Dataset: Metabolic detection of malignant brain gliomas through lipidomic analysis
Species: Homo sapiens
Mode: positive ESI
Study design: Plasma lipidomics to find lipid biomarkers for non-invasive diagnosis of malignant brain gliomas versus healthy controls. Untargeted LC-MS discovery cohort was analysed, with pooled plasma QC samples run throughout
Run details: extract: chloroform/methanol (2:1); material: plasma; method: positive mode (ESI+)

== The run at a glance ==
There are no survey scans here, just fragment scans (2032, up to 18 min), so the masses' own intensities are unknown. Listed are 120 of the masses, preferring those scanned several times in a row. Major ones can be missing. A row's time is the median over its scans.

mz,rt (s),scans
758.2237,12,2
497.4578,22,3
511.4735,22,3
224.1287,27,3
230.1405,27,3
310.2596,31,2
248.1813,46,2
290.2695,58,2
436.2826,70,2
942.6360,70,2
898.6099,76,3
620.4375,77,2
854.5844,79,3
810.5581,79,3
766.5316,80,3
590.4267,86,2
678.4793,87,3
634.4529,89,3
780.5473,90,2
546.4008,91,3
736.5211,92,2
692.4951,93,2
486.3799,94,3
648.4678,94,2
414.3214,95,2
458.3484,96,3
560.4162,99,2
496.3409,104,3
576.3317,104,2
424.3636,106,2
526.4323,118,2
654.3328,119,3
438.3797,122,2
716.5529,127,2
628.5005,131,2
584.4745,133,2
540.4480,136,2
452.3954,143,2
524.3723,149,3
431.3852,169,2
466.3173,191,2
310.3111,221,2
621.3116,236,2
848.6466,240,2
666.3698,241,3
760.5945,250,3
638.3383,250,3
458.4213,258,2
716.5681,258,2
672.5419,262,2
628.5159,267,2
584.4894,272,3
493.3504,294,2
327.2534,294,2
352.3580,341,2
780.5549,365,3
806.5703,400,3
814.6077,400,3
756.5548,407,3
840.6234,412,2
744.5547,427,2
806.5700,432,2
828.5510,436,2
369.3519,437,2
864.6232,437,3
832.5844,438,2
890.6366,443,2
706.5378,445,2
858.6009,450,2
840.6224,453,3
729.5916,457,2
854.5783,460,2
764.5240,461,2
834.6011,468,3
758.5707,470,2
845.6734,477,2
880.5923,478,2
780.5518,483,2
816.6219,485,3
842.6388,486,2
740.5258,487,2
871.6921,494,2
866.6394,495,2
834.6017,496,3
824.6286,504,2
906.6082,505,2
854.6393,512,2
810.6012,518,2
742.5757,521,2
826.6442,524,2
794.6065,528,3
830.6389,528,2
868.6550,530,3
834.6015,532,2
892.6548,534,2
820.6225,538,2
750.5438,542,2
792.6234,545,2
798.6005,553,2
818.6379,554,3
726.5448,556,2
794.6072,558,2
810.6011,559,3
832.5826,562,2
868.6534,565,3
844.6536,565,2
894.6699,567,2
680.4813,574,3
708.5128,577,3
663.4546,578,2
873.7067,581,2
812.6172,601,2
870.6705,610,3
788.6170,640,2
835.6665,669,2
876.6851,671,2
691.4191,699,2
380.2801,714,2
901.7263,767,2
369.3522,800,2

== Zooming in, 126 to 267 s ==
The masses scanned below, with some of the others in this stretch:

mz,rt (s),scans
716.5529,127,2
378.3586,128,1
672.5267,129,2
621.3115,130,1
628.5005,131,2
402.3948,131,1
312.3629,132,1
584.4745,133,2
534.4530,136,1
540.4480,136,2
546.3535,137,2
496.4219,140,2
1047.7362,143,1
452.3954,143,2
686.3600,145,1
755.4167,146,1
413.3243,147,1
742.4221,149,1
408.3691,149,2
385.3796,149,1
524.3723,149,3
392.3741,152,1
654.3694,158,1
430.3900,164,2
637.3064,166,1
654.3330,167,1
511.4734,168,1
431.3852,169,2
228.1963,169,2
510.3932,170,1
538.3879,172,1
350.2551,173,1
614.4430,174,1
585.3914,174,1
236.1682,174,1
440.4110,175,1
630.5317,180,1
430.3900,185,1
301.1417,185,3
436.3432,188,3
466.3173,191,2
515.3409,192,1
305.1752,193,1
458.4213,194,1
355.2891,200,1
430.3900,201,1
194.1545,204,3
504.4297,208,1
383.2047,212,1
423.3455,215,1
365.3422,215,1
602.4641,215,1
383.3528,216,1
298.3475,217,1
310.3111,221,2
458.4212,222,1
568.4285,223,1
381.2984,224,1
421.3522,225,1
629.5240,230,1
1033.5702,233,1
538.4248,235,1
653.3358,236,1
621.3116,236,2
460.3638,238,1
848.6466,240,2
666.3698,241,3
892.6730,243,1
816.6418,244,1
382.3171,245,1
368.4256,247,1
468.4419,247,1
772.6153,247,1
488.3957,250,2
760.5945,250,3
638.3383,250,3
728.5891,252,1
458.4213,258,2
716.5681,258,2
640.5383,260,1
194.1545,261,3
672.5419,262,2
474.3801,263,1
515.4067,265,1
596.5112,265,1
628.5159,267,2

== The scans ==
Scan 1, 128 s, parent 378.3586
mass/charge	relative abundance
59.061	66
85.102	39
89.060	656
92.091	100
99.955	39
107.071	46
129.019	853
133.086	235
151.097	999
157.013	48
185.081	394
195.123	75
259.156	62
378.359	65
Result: C21H48NO4+; most likely C21H44O4 as [M+NH4]+. No structure assigned. Class: Organooxygen compounds.
Chance of each structure for C21H44O4 [M+NH4]+: 2-[2-(2-pentadecoxyethoxy)ethoxy]ethanol, CCCCCCCCCCCCCCCOCCOCCOCCO 46% | something else 54%
Peak assignments: 378.359 C21H48NO4+ precursor | 151.097 C6H15O4+ | 107.071 C4H11O3+

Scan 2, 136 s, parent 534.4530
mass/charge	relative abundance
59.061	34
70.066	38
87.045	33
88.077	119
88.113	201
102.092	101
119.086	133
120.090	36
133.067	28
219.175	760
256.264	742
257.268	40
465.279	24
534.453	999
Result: Formula only (level 4): ion C33H60NO4+; adduct uncertain.
Peak assignments: 534.453 C33H60NO4+ precursor | 256.264 C16H34NO+ | 219.175 C15H23O+ | 119.086 C9H11+ | 102.092 C5H12NO+ | 88.113 C5H14N+ | 88.077 C4H10NO+ | 87.045 C4H7O2+ | 70.066 C4H8N+

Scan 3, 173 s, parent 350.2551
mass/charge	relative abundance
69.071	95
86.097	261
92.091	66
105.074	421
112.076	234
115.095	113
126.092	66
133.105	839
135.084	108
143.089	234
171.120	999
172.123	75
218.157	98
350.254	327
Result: By mass alone: 126.092 C7H12NO+, 112.076 C6H10NO+, 86.097 C5H12N+, 69.071 C5H9+. No confident formula. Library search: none.

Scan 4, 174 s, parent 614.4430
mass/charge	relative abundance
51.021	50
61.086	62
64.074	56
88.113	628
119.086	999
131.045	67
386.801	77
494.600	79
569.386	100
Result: Neutral losses: C2H7N to 569.386. Ranked ion formulas (unconfirmed): C37H60NO6+ 0.50. Under C37H60NO6+: fragments: 569.386 C35H53O6+, 119.086 C9H11+, 88.113 C5H14N+. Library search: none.

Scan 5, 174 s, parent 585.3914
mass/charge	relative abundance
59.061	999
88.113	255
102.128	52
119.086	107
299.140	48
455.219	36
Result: Ranked ion formulas (unconfirmed): C34H53N2O6+ 0.58. Under C34H53N2O6+: fragment formulas: 299.140 C17H19N2O3+, 119.086 C9H11+, 102.128 C6H16N+, 88.113 C5H14N+, 59.061 C2H7N2+. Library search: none.

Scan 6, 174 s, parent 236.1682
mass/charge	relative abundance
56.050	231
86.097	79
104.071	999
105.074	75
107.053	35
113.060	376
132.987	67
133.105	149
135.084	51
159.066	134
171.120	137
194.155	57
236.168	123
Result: Ranked ion formulas (unconfirmed): C11H26NO2S+ 0.76. The first would be C11H25NO2S as [M+H]+. Under C11H26NO2S+: assigned ions: 171.120 C10H19S+, 135.084 C6H15OS+, 133.105 C7H17S+, 113.060 C6H9O2+, 104.071 C4H10NO2+, 86.097 C5H12N+, 56.050 C3H6N+. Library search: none.

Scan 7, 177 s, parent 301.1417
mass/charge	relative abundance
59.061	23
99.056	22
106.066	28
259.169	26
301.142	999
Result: Composition C16H22NaO4+; not identified further. May be an in-source fragment.

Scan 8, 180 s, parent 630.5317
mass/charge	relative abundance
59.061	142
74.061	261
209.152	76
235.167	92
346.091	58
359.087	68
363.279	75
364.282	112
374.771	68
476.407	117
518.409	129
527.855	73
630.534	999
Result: By mass alone: 74.061 C3H8NO+, 59.061 C2H7N2+. No confident formula. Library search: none.

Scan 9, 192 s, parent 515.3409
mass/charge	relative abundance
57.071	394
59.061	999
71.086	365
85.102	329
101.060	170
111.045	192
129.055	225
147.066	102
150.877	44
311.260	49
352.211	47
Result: By mass alone: 129.055 C6H9O3+, 111.045 C6H7O2+, 101.060 C5H9O2+, 85.102 C6H13+, 71.086 C5H11+, 59.061 C2H7N2+, 57.071 C4H9+. No confident formula. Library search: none.

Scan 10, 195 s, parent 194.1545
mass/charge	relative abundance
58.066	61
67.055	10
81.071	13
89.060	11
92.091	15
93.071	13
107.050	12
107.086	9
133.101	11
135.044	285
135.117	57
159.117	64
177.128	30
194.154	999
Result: C12H20NO+; most likely C12H19NO as [M+H]+. No structure assigned.

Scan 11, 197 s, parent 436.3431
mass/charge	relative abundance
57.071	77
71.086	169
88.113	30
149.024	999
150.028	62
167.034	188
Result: C26H46NO4+; most likely C26H42O4 as [M+NH4]+. No structure assigned. Class: Benzene and substituted derivatives.
Chance of each structure for C26H42O4 [M+NH4]+: Dinonyl phthalate, CCCCCCCCCOC(=O)c1ccccc1C(=O)OCCCCCCCCC 11% | Octyl decyl phthalate, CCCCCCCCCCOC(=O)c1ccccc1C(=O)OCCCCCCCC 5% | 1-O-heptyl 2-O-undecyl benzene-1,2-dicarboxylate, CCCCCCCCCCCOC(=O)c1ccccc1C(=O)OCCCCCCC 4% | bis(2-ethylheptyl) benzene-1,2-dicarboxylate, CCCCCC(CC)COC(=O)c1ccccc1C(=O)OCC(CC)CCCCC 3% | something else 77%
Peak assignments: 167.034 C8H7O4+ | 149.024 C8H5O3+ | 71.086 C5H11+ | 57.071 C4H9+

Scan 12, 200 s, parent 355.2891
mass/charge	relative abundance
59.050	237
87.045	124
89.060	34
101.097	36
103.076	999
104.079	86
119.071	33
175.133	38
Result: C17H40NO6+; most likely C17H36O6 as [M+NH4]+. No structure assigned. The selected precursor is its M+1 isotope peak.

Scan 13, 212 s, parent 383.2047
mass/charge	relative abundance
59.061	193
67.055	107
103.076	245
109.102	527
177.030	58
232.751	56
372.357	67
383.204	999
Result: Tentatively Tributyl citrate, CCCCOC(=O)CC(O)(CC(=O)OCCCC)C(=O)OCCCC (C18H32O7, [M+Na]+). A better scan would help confirm this.
Chance of each structure for C18H32O7 [M+Na]+: Tributyl citrate, CCCCOC(=O)CC(O)(CC(=O)OCCCC)C(=O)OCCCC 66% | something else 34%
Peak assignments: 383.204 C18H32NaO7+ precursor | 109.102 C8H13+ | 103.076 C5H11O2+ | 67.055 C5H7+

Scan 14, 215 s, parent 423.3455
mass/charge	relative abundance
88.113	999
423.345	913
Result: By mass alone: 88.113 C5H14N+. No confident formula. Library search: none.

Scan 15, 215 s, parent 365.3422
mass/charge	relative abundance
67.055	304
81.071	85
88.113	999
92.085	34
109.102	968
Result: Ion formula probably C24H45O2+. This ion alone may not settle the call.
Peak assignments: 109.102 C8H13+ | 81.071 C6H9+ | 67.055 C5H7+

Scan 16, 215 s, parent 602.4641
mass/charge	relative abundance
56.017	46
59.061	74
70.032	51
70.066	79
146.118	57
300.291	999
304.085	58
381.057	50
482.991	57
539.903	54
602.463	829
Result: By mass alone: 146.118 C7H16NO2+, 70.066 C4H8N+, 59.061 C2H7N2+. No confident formula. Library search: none.

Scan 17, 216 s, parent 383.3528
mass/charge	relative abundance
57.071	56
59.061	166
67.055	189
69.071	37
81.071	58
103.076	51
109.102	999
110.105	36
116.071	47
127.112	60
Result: Composition C24H47O3+; not identified further. Class: Fatty Acyls.
Peak assignments: 127.112 C8H15O+ | 109.102 C8H13+ | 103.076 C5H11O2+ | 81.071 C6H9+ | 67.055 C5H7+ | 57.071 C4H9+

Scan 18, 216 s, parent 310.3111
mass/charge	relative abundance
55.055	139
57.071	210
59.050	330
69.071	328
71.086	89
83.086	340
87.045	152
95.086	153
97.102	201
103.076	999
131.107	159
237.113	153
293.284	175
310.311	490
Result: Composition C20H40NO+; not identified further. Class: Fatty Acyls.
Peak assignments: 310.311 C20H40NO+ precursor | 97.102 C7H13+ | 95.086 C7H11+ | 83.086 C6H11+ | 71.086 C5H11+ | 69.071 C5H9+ | 59.050 C3H7O+ | 57.071 C4H9+ | 55.055 C4H7+

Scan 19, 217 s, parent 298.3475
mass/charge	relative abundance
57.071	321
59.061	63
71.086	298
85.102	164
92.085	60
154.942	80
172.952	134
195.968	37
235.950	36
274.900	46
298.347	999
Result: Composition C20H44N+; not identified further. Class: Organonitrogen compounds. A better scan would help confirm this.
Peak assignments: 298.347 C20H44N+ precursor | 85.102 C6H13+ | 71.086 C5H11+ | 57.071 C4H9+

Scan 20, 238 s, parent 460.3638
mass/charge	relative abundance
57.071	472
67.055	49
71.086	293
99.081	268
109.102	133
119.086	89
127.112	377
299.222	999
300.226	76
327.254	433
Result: Composition C25H50NO6+; not identified further. Class: Glycerolipids.
Peak assignments: 327.254 C19H35O4+ | 299.222 C17H31O4+ | 127.112 C8H15O+ | 119.086 C9H11+ | 109.102 C8H13+ | 99.081 C6H11O+ | 71.086 C5H11+ | 67.055 C5H7+ | 57.071 C4H9+

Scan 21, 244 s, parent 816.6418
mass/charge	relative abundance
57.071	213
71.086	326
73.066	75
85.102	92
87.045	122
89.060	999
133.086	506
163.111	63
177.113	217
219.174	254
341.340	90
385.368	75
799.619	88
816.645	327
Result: C42H90NO13+; most likely C42H86O13 as [M+NH4]+. No structure assigned. Class: Organooxygen compounds.
Chance of each structure for C42H86O13 [M+NH4]+: CCCCCCCCCCCCCCCCCCOCCOCCOCCOCCOCCOCCOCCOCCOCCOCCOCCOCCO 49% | something else 51%
Peak assignments: 816.645 C42H90NO13+ precursor | 799.619 C42H87O13+ loss of NH3 | 385.368 C24H49O3+ | 219.174 C15H23O+ | 177.113 C8H17O4+ | 133.086 C6H13O3+ | 89.060 C4H9O2+ | 87.045 C4H7O2+ | 85.102 C6H13+ | 73.066 C4H9O+ | 71.086 C5H11+ | 57.071 C4H9+

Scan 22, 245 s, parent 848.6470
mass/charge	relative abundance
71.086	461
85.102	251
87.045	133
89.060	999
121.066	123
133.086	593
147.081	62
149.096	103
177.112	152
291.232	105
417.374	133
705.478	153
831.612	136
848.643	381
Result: [M+NH4]+ of C46H86O12; a weak lead is CCCCCCCCCCCCCCCCCCc1ccc(OCCOCCOCCOCCOCCOCCOCCOCCOCCOCCOCCO)cc1 or something close to it. Class: Phenol ethers.
Peak assignments: 848.643 C46H90NO12+ precursor | 417.374 C28H49O2+ | 291.232 C19H31O2+ | 149.096 C10H13O+ | 147.081 C10H11O+ | 121.066 C8H9O+ | 87.045 C4H7O2+ | 85.102 C6H13+ | 71.086 C5H11+

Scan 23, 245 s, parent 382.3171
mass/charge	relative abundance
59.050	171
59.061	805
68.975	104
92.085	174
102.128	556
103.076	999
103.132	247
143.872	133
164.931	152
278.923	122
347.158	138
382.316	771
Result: By mass alone: 103.076 C5H11O2+, 102.128 C6H16N+, 59.061 C2H7N2+, 59.050 C3H7O+. No confident formula. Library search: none.

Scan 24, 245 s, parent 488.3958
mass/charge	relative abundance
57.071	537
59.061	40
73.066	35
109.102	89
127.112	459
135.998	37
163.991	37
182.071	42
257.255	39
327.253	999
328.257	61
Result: Ion formula probably C27H54NO6+.
Peak assignments: 327.253 C19H35O4+ | 127.112 C8H15O+ | 109.102 C8H13+ | 57.071 C4H9+

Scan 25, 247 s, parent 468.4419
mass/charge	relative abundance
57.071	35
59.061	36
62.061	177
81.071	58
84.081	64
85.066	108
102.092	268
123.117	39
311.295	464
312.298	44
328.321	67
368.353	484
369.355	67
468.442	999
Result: [M+H]+ of C29H57NO3; probably CCCCCCCCCCCCCCCCCC(=O)OCCN1C(C)(C)CC(O)CC1(C)C or a near isomer. Class: Fatty Acyls.
Peak assignments: 468.442 C29H58NO3+ precursor | 368.353 C23H46NO2+ | 328.321 C20H42NO2+ | 311.295 C20H39O2+ | 123.117 C9H15+ | 102.092 C5H12NO+ | 85.066 C5H9O+ | 84.081 C5H10N+ | 81.071 C6H9+ | 62.061 C2H8NO+ | 57.071 C4H9+

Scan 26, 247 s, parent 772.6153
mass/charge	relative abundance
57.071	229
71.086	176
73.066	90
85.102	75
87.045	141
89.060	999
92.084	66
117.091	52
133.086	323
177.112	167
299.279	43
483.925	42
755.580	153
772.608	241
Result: [M+NH4]+ of C40H82O12; a weak lead is CCCCCCCCCCCCCCCCCCOCCOCCOCCOCCOCCOCCOCCOCCOCCOCCOCCO or something close to it.
Peak assignments: 177.112 C8H17O4+ | 133.086 C6H13O3+ | 117.091 C6H13O2+ | 89.060 C4H9O2+ | 87.045 C4H7O2+ | 85.102 C6H13+ | 73.066 C4H9O+ | 71.086 C5H11+ | 57.071 C4H9+

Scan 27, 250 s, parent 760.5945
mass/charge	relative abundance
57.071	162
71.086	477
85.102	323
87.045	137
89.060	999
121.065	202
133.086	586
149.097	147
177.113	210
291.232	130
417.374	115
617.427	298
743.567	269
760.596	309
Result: C42H82NO10+; most likely C42H78O10 as [M+NH4]+. No structure assigned. Class: Phenol ethers.
Chance of each structure for C42H78O10 [M+NH4]+: CCCCCCCCCCCCCCCCCCc1ccc(OCCOCCOCCOCCOCCOCCOCCOCCOCCO)cc1 12% | CCCCCCCCCc1cccc(CCCCCCCCC)c1OCCOCCOCCOCCOCCOCCOCCOCCOCCO 7% | CCCCCCCCCc1ccc(OCCOCCOCCOCCOCCOCCOCCOCCOCCO)c(CCCCCCCCC)c1 6% | something else 75%
Peak assignments: 760.596 C42H82NO10+ precursor | 743.567 C42H79O10+ loss of NH3 | 617.427 C33H61O10+ | 417.374 C28H49O2+ | 149.097 C10H13O+ | 121.065 C8H9O+ | 87.045 C4H7O2+ | 85.102 C6H13+ | 71.086 C5H11+ | 57.071 C4H9+

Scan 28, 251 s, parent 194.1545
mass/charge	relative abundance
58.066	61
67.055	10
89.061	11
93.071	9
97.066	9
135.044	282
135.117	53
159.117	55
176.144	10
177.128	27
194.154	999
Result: C12H20NO+; most likely C12H19NO as [M+H]+. No structure assigned.

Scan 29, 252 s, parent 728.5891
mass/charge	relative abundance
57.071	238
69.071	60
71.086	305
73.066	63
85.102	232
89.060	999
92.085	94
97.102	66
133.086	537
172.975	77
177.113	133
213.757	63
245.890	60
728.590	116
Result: [M+NH4]+ of C38H78O11; a weak lead is CCCCCCCCCCCCCCCCCCOCCOCCOCCOCCOCCOCCOCCOCCOCCOCCO or something close to it. Class: Organooxygen compounds.
Peak assignments: 728.590 C38H82NO11+ precursor | 97.102 C7H13+ | 85.102 C6H13+ | 73.066 C4H9O+ | 71.086 C5H11+ | 69.071 C5H9+ | 57.071 C4H9+

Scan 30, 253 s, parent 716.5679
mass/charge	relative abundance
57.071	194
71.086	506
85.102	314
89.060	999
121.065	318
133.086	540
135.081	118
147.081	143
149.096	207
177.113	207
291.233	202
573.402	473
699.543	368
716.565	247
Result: Composition C40H78NO9+; not identified further.
Peak assignments: 716.565 C40H78NO9+ precursor | 699.543 C40H75O9+ loss of NH3 | 573.402 C31H57O9+ | 291.233 C19H31O2+ | 149.096 C10H13O+ | 147.081 C10H11O+ | 135.081 C9H11O+ | 121.065 C8H9O+ | 85.102 C6H13+ | 71.086 C5H11+ | 57.071 C4H9+

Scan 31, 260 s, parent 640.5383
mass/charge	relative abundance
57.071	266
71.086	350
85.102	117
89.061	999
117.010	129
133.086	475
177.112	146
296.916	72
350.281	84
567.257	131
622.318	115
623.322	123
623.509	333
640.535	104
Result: [M+NH4]+ of C34H70O9; a weak lead is CCCCCCCCCCCCCCCCCCOCCOCCOCCOCCOCCOCCOCCOCCO or something close to it. Class: Organooxygen compounds.
Peak assignments: 640.535 C34H74NO9+ precursor | 85.102 C6H13+ | 71.086 C5H11+ | 57.071 C4H9+

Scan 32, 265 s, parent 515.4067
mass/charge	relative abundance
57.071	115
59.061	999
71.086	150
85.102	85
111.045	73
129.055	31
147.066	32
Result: Composition C28H55N2O6+; not identified further. This ion alone may not settle the call.
Peak assignments: 111.045 C6H7O2+ | 85.102 C6H13+ | 71.086 C5H11+ | 59.061 C2H7N2+ | 57.071 C4H9+

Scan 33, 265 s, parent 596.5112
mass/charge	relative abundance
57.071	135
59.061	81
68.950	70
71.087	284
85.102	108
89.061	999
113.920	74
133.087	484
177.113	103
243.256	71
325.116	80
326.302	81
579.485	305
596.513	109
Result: [M+NH4]+ of C32H66O8; a weak lead is CCCCCCCCCCCCCCCCCCOCCOCCOCCOCCOCCOCCOCCO or something close to it.
Peak assignments: 596.513 C32H70NO8+ precursor | 579.485 C32H67O8+ loss of NH3 | 85.102 C6H13+ | 71.087 C5H11+ | 57.071 C4H9+

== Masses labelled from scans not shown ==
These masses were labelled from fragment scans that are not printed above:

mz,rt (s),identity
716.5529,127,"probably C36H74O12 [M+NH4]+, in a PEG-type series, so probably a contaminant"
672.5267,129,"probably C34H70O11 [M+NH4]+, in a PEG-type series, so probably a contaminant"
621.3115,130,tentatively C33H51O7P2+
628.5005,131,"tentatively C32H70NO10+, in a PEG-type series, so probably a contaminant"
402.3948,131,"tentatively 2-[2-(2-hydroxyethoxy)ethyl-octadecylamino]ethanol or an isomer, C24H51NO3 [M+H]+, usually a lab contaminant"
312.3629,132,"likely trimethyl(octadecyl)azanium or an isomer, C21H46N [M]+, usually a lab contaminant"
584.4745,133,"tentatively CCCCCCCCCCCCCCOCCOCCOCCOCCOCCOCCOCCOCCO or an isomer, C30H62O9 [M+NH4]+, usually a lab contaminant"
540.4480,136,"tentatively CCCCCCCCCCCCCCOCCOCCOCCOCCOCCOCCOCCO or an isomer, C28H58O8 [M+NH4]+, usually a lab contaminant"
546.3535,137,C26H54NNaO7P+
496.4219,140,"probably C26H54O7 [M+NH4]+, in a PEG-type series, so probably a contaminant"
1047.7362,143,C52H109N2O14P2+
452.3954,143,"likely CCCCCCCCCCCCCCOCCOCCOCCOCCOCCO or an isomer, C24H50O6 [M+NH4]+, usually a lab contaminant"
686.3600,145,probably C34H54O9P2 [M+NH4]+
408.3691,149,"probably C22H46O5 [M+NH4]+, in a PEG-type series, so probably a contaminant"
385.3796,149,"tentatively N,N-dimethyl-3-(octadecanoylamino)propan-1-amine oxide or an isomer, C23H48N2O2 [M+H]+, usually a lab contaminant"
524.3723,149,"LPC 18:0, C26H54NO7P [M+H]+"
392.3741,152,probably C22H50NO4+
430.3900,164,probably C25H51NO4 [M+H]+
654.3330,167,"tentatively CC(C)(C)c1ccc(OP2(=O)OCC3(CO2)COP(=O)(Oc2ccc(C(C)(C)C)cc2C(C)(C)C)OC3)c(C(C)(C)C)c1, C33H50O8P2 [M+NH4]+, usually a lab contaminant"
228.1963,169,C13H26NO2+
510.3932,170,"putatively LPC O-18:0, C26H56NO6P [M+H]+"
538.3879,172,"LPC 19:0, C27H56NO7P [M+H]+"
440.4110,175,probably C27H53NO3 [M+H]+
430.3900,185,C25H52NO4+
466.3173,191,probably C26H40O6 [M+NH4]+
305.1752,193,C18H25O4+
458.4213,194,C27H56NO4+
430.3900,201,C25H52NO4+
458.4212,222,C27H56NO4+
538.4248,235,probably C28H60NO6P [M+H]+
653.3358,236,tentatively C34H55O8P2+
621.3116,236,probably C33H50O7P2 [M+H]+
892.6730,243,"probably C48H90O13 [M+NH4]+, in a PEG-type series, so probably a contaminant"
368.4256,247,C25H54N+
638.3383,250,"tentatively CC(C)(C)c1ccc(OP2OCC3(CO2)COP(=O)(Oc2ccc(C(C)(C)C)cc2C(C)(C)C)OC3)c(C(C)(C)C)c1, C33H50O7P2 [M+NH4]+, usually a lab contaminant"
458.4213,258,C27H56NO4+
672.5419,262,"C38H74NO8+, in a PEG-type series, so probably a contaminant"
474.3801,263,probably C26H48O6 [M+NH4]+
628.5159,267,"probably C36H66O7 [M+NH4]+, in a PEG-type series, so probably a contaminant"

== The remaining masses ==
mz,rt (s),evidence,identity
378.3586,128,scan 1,"probably C21H44O4 [M+NH4]+, in a PEG-type series, so probably a contaminant"
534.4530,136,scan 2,C33H60NO4+
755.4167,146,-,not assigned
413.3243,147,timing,"probably [M+Na]+ of the molecule that gives 408.3691 (C22H46O5), in a PEG-type series, so probably a contaminant"
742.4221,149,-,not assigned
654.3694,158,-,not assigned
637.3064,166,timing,"probably [M+H]+ of the molecule that gives 654.3330 (C33H50O8P2), usually a lab contaminant"
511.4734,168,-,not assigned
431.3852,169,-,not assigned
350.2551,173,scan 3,not assigned
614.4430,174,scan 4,not assigned
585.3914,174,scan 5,not assigned
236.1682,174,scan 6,not assigned
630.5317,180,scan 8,not assigned
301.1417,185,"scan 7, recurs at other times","probably C16H22NaO4+ (perhaps background, or a peak's tail)"
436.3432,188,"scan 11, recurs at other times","probably C26H42O4 [M+NH4]+ (perhaps background, or a peak's tail)"
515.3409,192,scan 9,not assigned
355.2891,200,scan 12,perhaps an isotope peak of C17H40NO6+
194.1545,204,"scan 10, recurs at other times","probably C12H19NO [M+H]+ (perhaps background, or a peak's tail)"
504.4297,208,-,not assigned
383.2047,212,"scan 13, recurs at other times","tentatively Tributyl citrate, C18H32O7 [M+Na]+, usually a lab contaminant (perhaps background, or a peak's tail)"
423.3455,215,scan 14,not assigned
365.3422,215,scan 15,tentatively C24H45O2+
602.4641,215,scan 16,not assigned
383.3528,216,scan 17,C24H47O3+
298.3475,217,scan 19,probably C20H44N+
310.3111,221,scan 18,C20H40NO+
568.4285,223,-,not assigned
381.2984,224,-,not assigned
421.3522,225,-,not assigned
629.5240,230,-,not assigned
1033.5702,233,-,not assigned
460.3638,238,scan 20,C25H50NO6+
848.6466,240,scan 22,"tentatively CCCCCCCCCCCCCCCCCCc1ccc(OCCOCCOCCOCCOCCOCCOCCOCCOCCOCCOCCO)cc1 or an isomer, C46H86O12 [M+NH4]+, usually a lab contaminant"
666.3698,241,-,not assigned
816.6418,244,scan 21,probably C42H86O13 [M+NH4]+
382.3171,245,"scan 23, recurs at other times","not assigned (perhaps background, or a peak's tail)"
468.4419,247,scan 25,"likely CCCCCCCCCCCCCCCCCC(=O)OCCN1C(C)(C)CC(O)CC1(C)C or an isomer, C29H57NO3 [M+H]+, usually a lab contaminant"
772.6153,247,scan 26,"tentatively CCCCCCCCCCCCCCCCCCOCCOCCOCCOCCOCCOCCOCCOCCOCCOCCOCCO or an isomer, C40H82O12 [M+NH4]+, usually a lab contaminant"
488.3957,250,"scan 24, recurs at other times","tentatively C27H54NO6+ (perhaps background, or a peak's tail)"
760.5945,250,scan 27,"probably C42H78O10 [M+NH4]+, in a PEG-type series, so probably a contaminant"
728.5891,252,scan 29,"tentatively CCCCCCCCCCCCCCCCCCOCCOCCOCCOCCOCCOCCOCCOCCOCCOCCO or an isomer, C38H78O11 [M+NH4]+, usually a lab contaminant"
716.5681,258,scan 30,"C40H78NO9+, in a PEG-type series, so probably a contaminant"
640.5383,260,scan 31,"tentatively CCCCCCCCCCCCCCCCCCOCCOCCOCCOCCOCCOCCOCCOCCO or an isomer, C34H70O9 [M+NH4]+, usually a lab contaminant"
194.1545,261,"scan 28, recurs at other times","probably C12H19NO [M+H]+ (perhaps background, or a peak's tail)"
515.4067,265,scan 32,probably C28H55N2O6+
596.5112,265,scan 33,"tentatively CCCCCCCCCCCCCCCCCCOCCOCCOCCOCCOCCOCCOCCO or an isomer, C32H66O8 [M+NH4]+, usually a lab contaminant"

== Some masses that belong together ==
- At 149 s, 2 masses probably come from one molecule, C22H46O5, in a PEG-type series, so probably a contaminant: 408.3691 [M+NH4]+ and 413.3243 [M+Na]+.
- At 167 s, 2 masses probably come from one molecule, tentatively CC(C)(C)c1ccc(OP2(=O)OCC3(CO2)COP(=O)(Oc2ccc(C(C)(C)C)cc2C(C)(C)C)OC3)c(C(C)(C)C)c1 (C33H50O8P2), usually a lab contaminant: 654.3330 [M+NH4]+ and 637.3064 [M+H]+.